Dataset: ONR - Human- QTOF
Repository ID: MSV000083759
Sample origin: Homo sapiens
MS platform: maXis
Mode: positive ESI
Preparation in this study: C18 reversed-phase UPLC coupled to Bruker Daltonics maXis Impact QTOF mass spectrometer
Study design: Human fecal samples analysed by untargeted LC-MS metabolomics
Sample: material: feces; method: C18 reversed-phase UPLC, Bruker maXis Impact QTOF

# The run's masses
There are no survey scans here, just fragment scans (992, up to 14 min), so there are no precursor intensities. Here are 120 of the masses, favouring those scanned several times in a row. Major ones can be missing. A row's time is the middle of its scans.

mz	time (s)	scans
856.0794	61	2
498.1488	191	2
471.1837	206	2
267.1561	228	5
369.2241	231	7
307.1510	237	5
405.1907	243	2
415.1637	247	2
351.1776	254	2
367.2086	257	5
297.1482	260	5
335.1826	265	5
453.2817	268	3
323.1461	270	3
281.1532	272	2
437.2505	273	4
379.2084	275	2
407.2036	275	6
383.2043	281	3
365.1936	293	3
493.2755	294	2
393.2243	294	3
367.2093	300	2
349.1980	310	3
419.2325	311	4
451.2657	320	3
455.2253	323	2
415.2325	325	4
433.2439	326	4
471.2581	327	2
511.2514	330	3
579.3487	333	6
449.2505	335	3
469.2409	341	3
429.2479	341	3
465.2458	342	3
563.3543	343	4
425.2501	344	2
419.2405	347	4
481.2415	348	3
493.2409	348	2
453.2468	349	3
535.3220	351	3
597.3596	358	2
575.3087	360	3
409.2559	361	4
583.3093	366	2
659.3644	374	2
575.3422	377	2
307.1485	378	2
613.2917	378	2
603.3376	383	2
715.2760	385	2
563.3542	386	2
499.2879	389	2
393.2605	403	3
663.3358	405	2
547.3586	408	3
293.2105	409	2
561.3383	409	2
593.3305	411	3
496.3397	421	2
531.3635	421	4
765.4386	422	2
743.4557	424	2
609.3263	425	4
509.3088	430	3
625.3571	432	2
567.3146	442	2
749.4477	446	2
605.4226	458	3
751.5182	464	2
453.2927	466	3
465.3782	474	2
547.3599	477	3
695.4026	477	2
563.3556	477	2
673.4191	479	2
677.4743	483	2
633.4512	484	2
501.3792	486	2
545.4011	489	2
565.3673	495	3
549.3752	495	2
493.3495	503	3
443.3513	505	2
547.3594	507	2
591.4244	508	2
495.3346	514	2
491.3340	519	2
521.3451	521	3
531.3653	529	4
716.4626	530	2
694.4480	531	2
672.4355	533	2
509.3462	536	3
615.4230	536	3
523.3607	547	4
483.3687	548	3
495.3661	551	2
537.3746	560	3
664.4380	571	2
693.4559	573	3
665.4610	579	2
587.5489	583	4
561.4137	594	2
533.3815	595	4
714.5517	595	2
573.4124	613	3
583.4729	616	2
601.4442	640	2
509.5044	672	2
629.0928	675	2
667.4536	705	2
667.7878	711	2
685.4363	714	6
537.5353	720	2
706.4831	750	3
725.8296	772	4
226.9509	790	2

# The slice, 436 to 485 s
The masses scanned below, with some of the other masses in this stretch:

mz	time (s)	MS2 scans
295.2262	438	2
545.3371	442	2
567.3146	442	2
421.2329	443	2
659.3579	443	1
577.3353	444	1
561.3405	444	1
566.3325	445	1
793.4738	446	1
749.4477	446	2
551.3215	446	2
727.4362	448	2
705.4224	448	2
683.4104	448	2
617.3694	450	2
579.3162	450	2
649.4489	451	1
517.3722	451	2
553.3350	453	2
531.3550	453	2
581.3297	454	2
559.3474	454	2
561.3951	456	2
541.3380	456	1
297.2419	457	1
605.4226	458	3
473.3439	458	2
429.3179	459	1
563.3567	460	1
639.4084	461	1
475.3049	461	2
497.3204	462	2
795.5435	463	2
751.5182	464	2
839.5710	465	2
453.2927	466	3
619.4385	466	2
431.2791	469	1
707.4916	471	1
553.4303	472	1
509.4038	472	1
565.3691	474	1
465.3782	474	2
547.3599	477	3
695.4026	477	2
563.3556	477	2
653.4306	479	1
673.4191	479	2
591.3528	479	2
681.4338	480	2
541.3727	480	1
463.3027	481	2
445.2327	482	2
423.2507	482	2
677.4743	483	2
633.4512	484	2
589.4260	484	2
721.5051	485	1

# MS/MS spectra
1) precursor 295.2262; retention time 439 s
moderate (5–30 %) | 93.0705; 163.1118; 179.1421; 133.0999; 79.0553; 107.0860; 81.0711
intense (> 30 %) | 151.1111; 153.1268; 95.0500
Tentatively the lipid FA 18:3;O (C18H30O3, [M+H]+). (p = 0.61).
Peak assignments:
- 93.0705 = C7H9+
- 95.0500 = C6H7O+
- 107.0860 = C8H11+
- 151.1111 = C10H15O+
- 153.1268 = C10H17O+
- 163.1118 = C11H15O+
- 179.1421 = C12H19O+

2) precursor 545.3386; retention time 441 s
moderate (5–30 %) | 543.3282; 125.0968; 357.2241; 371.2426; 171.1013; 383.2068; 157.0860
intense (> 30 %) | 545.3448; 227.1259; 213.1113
Fragments with one fitting formula: 171.1013 C9H15O3+, 157.0860 C8H13O3+. No formula scored well. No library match.

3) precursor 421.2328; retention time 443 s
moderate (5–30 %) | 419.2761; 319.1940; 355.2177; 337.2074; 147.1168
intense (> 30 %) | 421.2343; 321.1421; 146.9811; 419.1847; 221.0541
Ion formula C18H39NaO7P+; adduct and structure open.

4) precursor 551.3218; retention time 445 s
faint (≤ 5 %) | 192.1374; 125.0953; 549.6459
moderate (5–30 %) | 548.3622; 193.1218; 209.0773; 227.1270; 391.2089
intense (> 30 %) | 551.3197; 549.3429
No formula scored well. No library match.

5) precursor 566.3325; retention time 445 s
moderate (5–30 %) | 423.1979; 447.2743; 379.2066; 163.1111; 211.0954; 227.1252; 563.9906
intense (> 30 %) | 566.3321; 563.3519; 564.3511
No formula scored well. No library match.

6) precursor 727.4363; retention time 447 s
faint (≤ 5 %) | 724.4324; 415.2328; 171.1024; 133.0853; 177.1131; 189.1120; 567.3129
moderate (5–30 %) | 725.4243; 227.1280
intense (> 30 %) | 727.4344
No formula scored well. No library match.

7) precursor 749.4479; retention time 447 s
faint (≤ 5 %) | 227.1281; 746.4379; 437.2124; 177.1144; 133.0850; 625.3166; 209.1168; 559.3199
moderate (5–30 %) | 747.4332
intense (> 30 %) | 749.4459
No formula scored well. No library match.

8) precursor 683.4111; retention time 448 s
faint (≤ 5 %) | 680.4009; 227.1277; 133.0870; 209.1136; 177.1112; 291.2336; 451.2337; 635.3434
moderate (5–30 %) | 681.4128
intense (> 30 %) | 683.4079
No formula scored well. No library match.

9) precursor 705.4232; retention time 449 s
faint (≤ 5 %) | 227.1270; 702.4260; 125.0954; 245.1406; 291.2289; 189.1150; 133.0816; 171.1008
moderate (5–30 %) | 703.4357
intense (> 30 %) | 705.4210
No formula scored well. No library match.

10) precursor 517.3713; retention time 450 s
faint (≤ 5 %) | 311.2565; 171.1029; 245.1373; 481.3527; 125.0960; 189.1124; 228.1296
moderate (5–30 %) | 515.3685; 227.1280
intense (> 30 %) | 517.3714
Fragments with one fitting formula: 125.0960 C8H13O+. No formula scored well. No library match.

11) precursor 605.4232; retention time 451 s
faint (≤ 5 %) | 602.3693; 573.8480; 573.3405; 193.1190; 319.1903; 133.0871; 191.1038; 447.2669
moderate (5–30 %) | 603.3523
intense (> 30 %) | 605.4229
Tentative composition C30H62NaO10+.

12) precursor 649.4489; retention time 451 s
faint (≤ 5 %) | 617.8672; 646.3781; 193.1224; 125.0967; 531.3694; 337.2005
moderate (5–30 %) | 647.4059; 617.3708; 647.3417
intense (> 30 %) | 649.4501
No formula scored well. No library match.

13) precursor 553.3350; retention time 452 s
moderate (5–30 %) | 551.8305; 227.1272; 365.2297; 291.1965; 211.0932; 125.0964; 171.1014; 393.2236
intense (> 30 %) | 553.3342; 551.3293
Tentative composition C28H50NaO9+.

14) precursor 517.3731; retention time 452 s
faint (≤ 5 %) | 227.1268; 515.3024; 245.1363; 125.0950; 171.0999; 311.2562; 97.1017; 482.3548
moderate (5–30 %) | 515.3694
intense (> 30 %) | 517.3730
Fragments with one fitting formula: 97.1017 C7H13+. No formula scored well. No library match.

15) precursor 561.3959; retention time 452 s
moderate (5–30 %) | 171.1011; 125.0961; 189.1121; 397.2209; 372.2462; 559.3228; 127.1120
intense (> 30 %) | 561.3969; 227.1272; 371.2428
Fragments with one fitting formula: 127.1120 C8H15O+, 125.0961 C8H13O+. No formula scored well. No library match.

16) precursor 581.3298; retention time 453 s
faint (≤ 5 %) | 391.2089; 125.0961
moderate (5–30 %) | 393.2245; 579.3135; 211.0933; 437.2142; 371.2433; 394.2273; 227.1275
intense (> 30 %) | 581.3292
Tentative composition C29H50NaO10+.
Peak assignments:
- 125.0961 = C8H13O+
- 211.0933 = C9H16NaO4+
- 227.1275 = C12H19O4+
- 371.2433 = C20H35O6+
- 391.2089 = C20H32NaO6+
- 393.2245 = C20H34NaO6+
- 437.2142 = C21H34NaO8+
- 581.3292 = precursor

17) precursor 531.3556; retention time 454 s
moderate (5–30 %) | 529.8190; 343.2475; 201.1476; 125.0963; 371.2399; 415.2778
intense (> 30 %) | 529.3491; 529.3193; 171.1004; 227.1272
Fragments with one fitting formula: 125.0963 C8H13O+. No formula scored well. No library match.

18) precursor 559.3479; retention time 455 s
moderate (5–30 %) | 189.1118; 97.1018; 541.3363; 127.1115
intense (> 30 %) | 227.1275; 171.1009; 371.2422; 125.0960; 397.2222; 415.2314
Tentative composition C29H51O10+.
Peak assignments:
- 97.1018 = C7H13+
- 125.0960 = C8H13O+
- 127.1115 = C8H15O+
- 171.1009 = C9H15O3+
- 189.1118 = C9H17O4+
- 227.1275 = C12H19O4+
- 371.2422 = C20H35O6+
- 397.2222 = C21H33O7+
- 415.2314 = C21H35O8+
- 541.3363 = C29H49O9+

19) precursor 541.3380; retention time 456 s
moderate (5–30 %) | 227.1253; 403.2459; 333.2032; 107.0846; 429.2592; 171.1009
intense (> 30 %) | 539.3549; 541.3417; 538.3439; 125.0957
No formula scored well. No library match.

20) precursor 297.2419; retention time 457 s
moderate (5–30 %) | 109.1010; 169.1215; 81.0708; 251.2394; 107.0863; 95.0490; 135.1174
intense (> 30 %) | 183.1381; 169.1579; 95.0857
Tentative composition C18H33O3+. (p = 0.90).
Peak assignments:
- 81.0708 = C6H9+
- 95.0490 = C6H7O+
- 95.0857 = C7H11+
- 107.0863 = C8H11+
- 109.1010 = C8H13+
- 135.1174 = C10H15+
- 169.1215 = C10H17O2+
- 169.1579 = C11H21O+
- 183.1381 = C11H19O2+

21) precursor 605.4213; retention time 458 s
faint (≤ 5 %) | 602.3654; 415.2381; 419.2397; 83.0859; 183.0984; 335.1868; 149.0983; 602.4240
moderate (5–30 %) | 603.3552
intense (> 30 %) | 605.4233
Fragments with one fitting formula: 83.0859 C6H11+. No formula scored well. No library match.

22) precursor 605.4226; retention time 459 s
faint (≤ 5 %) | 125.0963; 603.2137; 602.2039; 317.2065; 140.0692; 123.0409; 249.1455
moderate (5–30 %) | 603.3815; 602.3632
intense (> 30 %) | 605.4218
Fragments with one fitting formula: 125.0963 C8H13O+. No formula scored well. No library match.

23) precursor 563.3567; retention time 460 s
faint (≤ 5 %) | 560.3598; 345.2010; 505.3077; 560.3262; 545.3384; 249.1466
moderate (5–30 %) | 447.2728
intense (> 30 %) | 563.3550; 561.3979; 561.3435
Tentative composition C30H52NaO8+. A better scan would help confirm this.

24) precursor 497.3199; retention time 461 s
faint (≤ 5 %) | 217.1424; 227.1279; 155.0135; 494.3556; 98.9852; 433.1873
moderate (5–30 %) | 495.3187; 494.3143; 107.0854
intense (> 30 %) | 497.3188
Fragments with one fitting formula: 107.0854 C8H11+. No formula scored well. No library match.

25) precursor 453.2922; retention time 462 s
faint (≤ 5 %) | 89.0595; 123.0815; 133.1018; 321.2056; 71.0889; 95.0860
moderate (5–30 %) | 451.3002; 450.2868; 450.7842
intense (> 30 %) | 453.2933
Fragments with one fitting formula: 95.0860 C7H11+, 89.0595 C4H9O2+. Possible markers: 89.0595 (polyethylene glycol unit). No formula scored well. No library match.

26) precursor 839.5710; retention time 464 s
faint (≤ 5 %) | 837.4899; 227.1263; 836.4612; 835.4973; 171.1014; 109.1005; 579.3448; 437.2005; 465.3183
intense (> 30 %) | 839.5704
Fragments with one fitting formula: 171.1014 C9H15O3+, 109.1005 C8H13+. No formula scored well. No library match.

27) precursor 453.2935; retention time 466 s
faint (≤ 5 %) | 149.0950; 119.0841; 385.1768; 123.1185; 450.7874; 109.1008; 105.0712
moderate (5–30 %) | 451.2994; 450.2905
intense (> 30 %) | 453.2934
Fragments with one fitting formula: 109.1008 C8H13+. No formula scored well. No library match.

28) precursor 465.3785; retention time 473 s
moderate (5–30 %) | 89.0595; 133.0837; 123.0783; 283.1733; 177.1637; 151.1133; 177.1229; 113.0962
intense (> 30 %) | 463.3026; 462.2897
Fragments with one fitting formula: 113.0962 C7H13O+, 89.0595 C4H9O2+. Possible markers: 89.0595 (polyethylene glycol unit). No formula scored well. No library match.

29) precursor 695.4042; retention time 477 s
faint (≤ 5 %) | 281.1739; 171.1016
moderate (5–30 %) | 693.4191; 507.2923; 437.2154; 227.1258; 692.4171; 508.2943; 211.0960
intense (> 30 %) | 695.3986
Fragments with one fitting formula: 171.1016 C9H15O3+. No formula scored well. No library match.

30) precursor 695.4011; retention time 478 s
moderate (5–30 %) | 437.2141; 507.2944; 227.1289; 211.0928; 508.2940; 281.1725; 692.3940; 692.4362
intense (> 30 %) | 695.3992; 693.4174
No formula scored well. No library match.

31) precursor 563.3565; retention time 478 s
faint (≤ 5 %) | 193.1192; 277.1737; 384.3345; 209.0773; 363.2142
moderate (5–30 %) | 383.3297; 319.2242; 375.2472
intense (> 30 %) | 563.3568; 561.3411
Tentative composition C30H52NaO8+. A better scan would help confirm this.

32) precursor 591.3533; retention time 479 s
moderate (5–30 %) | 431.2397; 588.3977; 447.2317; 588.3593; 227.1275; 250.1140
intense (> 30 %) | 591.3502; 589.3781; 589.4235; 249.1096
No formula scored well. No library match.

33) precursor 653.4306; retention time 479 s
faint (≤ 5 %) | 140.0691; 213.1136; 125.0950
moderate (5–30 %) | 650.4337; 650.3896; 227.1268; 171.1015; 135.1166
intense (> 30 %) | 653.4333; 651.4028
Fragments with one fitting formula: 171.1015 C9H15O3+, 135.1166 C10H15+. No formula scored well. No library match.

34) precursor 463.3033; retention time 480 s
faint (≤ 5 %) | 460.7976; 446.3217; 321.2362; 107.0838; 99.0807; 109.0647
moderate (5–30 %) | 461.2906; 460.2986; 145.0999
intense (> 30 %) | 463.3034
Fragments with one fitting formula: 109.0647 C7H9O+, 99.0807 C6H11O+. No formula scored well. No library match.

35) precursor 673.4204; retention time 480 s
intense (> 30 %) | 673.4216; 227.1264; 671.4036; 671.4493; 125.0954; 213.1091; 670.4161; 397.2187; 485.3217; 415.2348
No formula scored well. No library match.

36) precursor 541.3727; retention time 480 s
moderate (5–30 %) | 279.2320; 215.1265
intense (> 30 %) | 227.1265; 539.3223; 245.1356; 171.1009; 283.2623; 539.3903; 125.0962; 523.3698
Tentative composition C30H53O8+.

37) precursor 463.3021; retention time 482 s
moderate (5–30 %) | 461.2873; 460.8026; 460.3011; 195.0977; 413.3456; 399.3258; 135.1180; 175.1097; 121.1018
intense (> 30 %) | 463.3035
Tentative composition C25H44NaO6+.

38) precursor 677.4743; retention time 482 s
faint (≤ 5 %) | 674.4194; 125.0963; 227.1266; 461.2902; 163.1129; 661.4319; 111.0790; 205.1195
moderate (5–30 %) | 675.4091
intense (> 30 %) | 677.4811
Fragments with one fitting formula: 125.0963 C8H13O+. No formula scored well. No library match.

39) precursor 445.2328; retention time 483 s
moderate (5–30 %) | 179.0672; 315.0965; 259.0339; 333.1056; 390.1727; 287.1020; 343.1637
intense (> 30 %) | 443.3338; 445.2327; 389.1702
Tentative composition C20H39NaO7P+.

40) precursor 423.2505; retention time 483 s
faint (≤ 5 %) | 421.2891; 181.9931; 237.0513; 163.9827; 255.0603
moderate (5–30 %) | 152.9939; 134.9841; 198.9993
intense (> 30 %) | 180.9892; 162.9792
Tentatively dibutyl 2-dibutoxyphosphorylbutanedioate, CCCCOC(=O)CC(C(=O)OCCCC)P(=O)(OCCCC)OCCCC (C20H39O7P, [M+H]+). (p = 0.64). Likely class: Organic phosphonic acids and derivatives.
Possible structures for C20H39O7P [M+H]+ (probability):
- dibutyl 2-dibutoxyphosphorylbutanedioate, CCCCOC(=O)CC(C(=O)OCCCC)P(=O)(OCCCC)OCCCC, p=0.64
- something else, p=0.36
Peak assignments:
- 134.9841 = C3H4O4P+
- 152.9939 = C3H6O5P+
- 162.9792 = C4H4O5P+
- 180.9892 = C4H6O6P+
- 198.9993 = C4H8O7P+

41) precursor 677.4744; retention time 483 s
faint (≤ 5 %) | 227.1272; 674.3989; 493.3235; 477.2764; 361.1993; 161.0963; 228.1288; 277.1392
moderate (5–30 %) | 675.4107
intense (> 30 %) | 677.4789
No formula scored well. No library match.

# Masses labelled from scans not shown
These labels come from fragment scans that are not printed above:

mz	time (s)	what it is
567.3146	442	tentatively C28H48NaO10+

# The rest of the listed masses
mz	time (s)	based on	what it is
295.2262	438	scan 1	tentatively FA 18:3;O, C18H30O3 [M+H]+
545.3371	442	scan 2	no label
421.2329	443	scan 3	probably C18H39NaO7P+
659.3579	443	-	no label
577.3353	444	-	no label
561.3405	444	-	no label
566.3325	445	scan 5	no label
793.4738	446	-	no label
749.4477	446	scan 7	no label
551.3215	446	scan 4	no label
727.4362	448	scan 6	no label
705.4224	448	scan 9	no label
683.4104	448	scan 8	no label
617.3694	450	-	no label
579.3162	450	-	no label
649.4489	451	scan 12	no label
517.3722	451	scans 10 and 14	no label
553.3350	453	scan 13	tentatively C28H50NaO9+
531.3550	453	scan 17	no label
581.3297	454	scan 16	tentatively C29H50NaO10+
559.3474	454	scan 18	tentatively C29H51O10+
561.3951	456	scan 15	no label
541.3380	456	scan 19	no label
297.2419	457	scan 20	tentatively C18H33O3+
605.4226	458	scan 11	tentatively C30H62NaO10+
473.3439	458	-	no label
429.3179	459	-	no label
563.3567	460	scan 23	tentatively C30H52NaO8+
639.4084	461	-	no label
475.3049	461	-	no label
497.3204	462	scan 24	no label
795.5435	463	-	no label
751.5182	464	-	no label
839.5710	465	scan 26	no label
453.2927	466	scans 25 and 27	no label
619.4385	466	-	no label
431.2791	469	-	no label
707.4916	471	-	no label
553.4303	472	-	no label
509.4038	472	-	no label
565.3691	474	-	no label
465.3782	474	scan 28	no label
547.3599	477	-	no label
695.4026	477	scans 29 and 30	no label
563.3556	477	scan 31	tentatively C30H52NaO8+
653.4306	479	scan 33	no label
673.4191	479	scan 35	no label
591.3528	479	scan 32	no label
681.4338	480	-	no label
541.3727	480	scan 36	tentatively C30H53O8+
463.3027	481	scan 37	tentatively C25H44NaO6+
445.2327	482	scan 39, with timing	probably [M+Na]+ of the molecule that gives 423.2507 (tentatively dibutyl 2-dibutoxyphosphorylbutanedioate), usually a lab contaminant
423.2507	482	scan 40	tentatively dibutyl 2-dibutoxyphosphorylbutanedioate, C20H39O7P [M+H]+, usually a lab contaminant
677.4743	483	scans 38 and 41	no label
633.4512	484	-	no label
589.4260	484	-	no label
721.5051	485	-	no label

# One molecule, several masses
- At 482 s, 2 masses probably come from one molecule, tentatively dibutyl 2-dibutoxyphosphorylbutanedioate (C20H39O7P), usually a lab contaminant: 423.2507 [M+H]+ and 445.2327 [M+Na]+.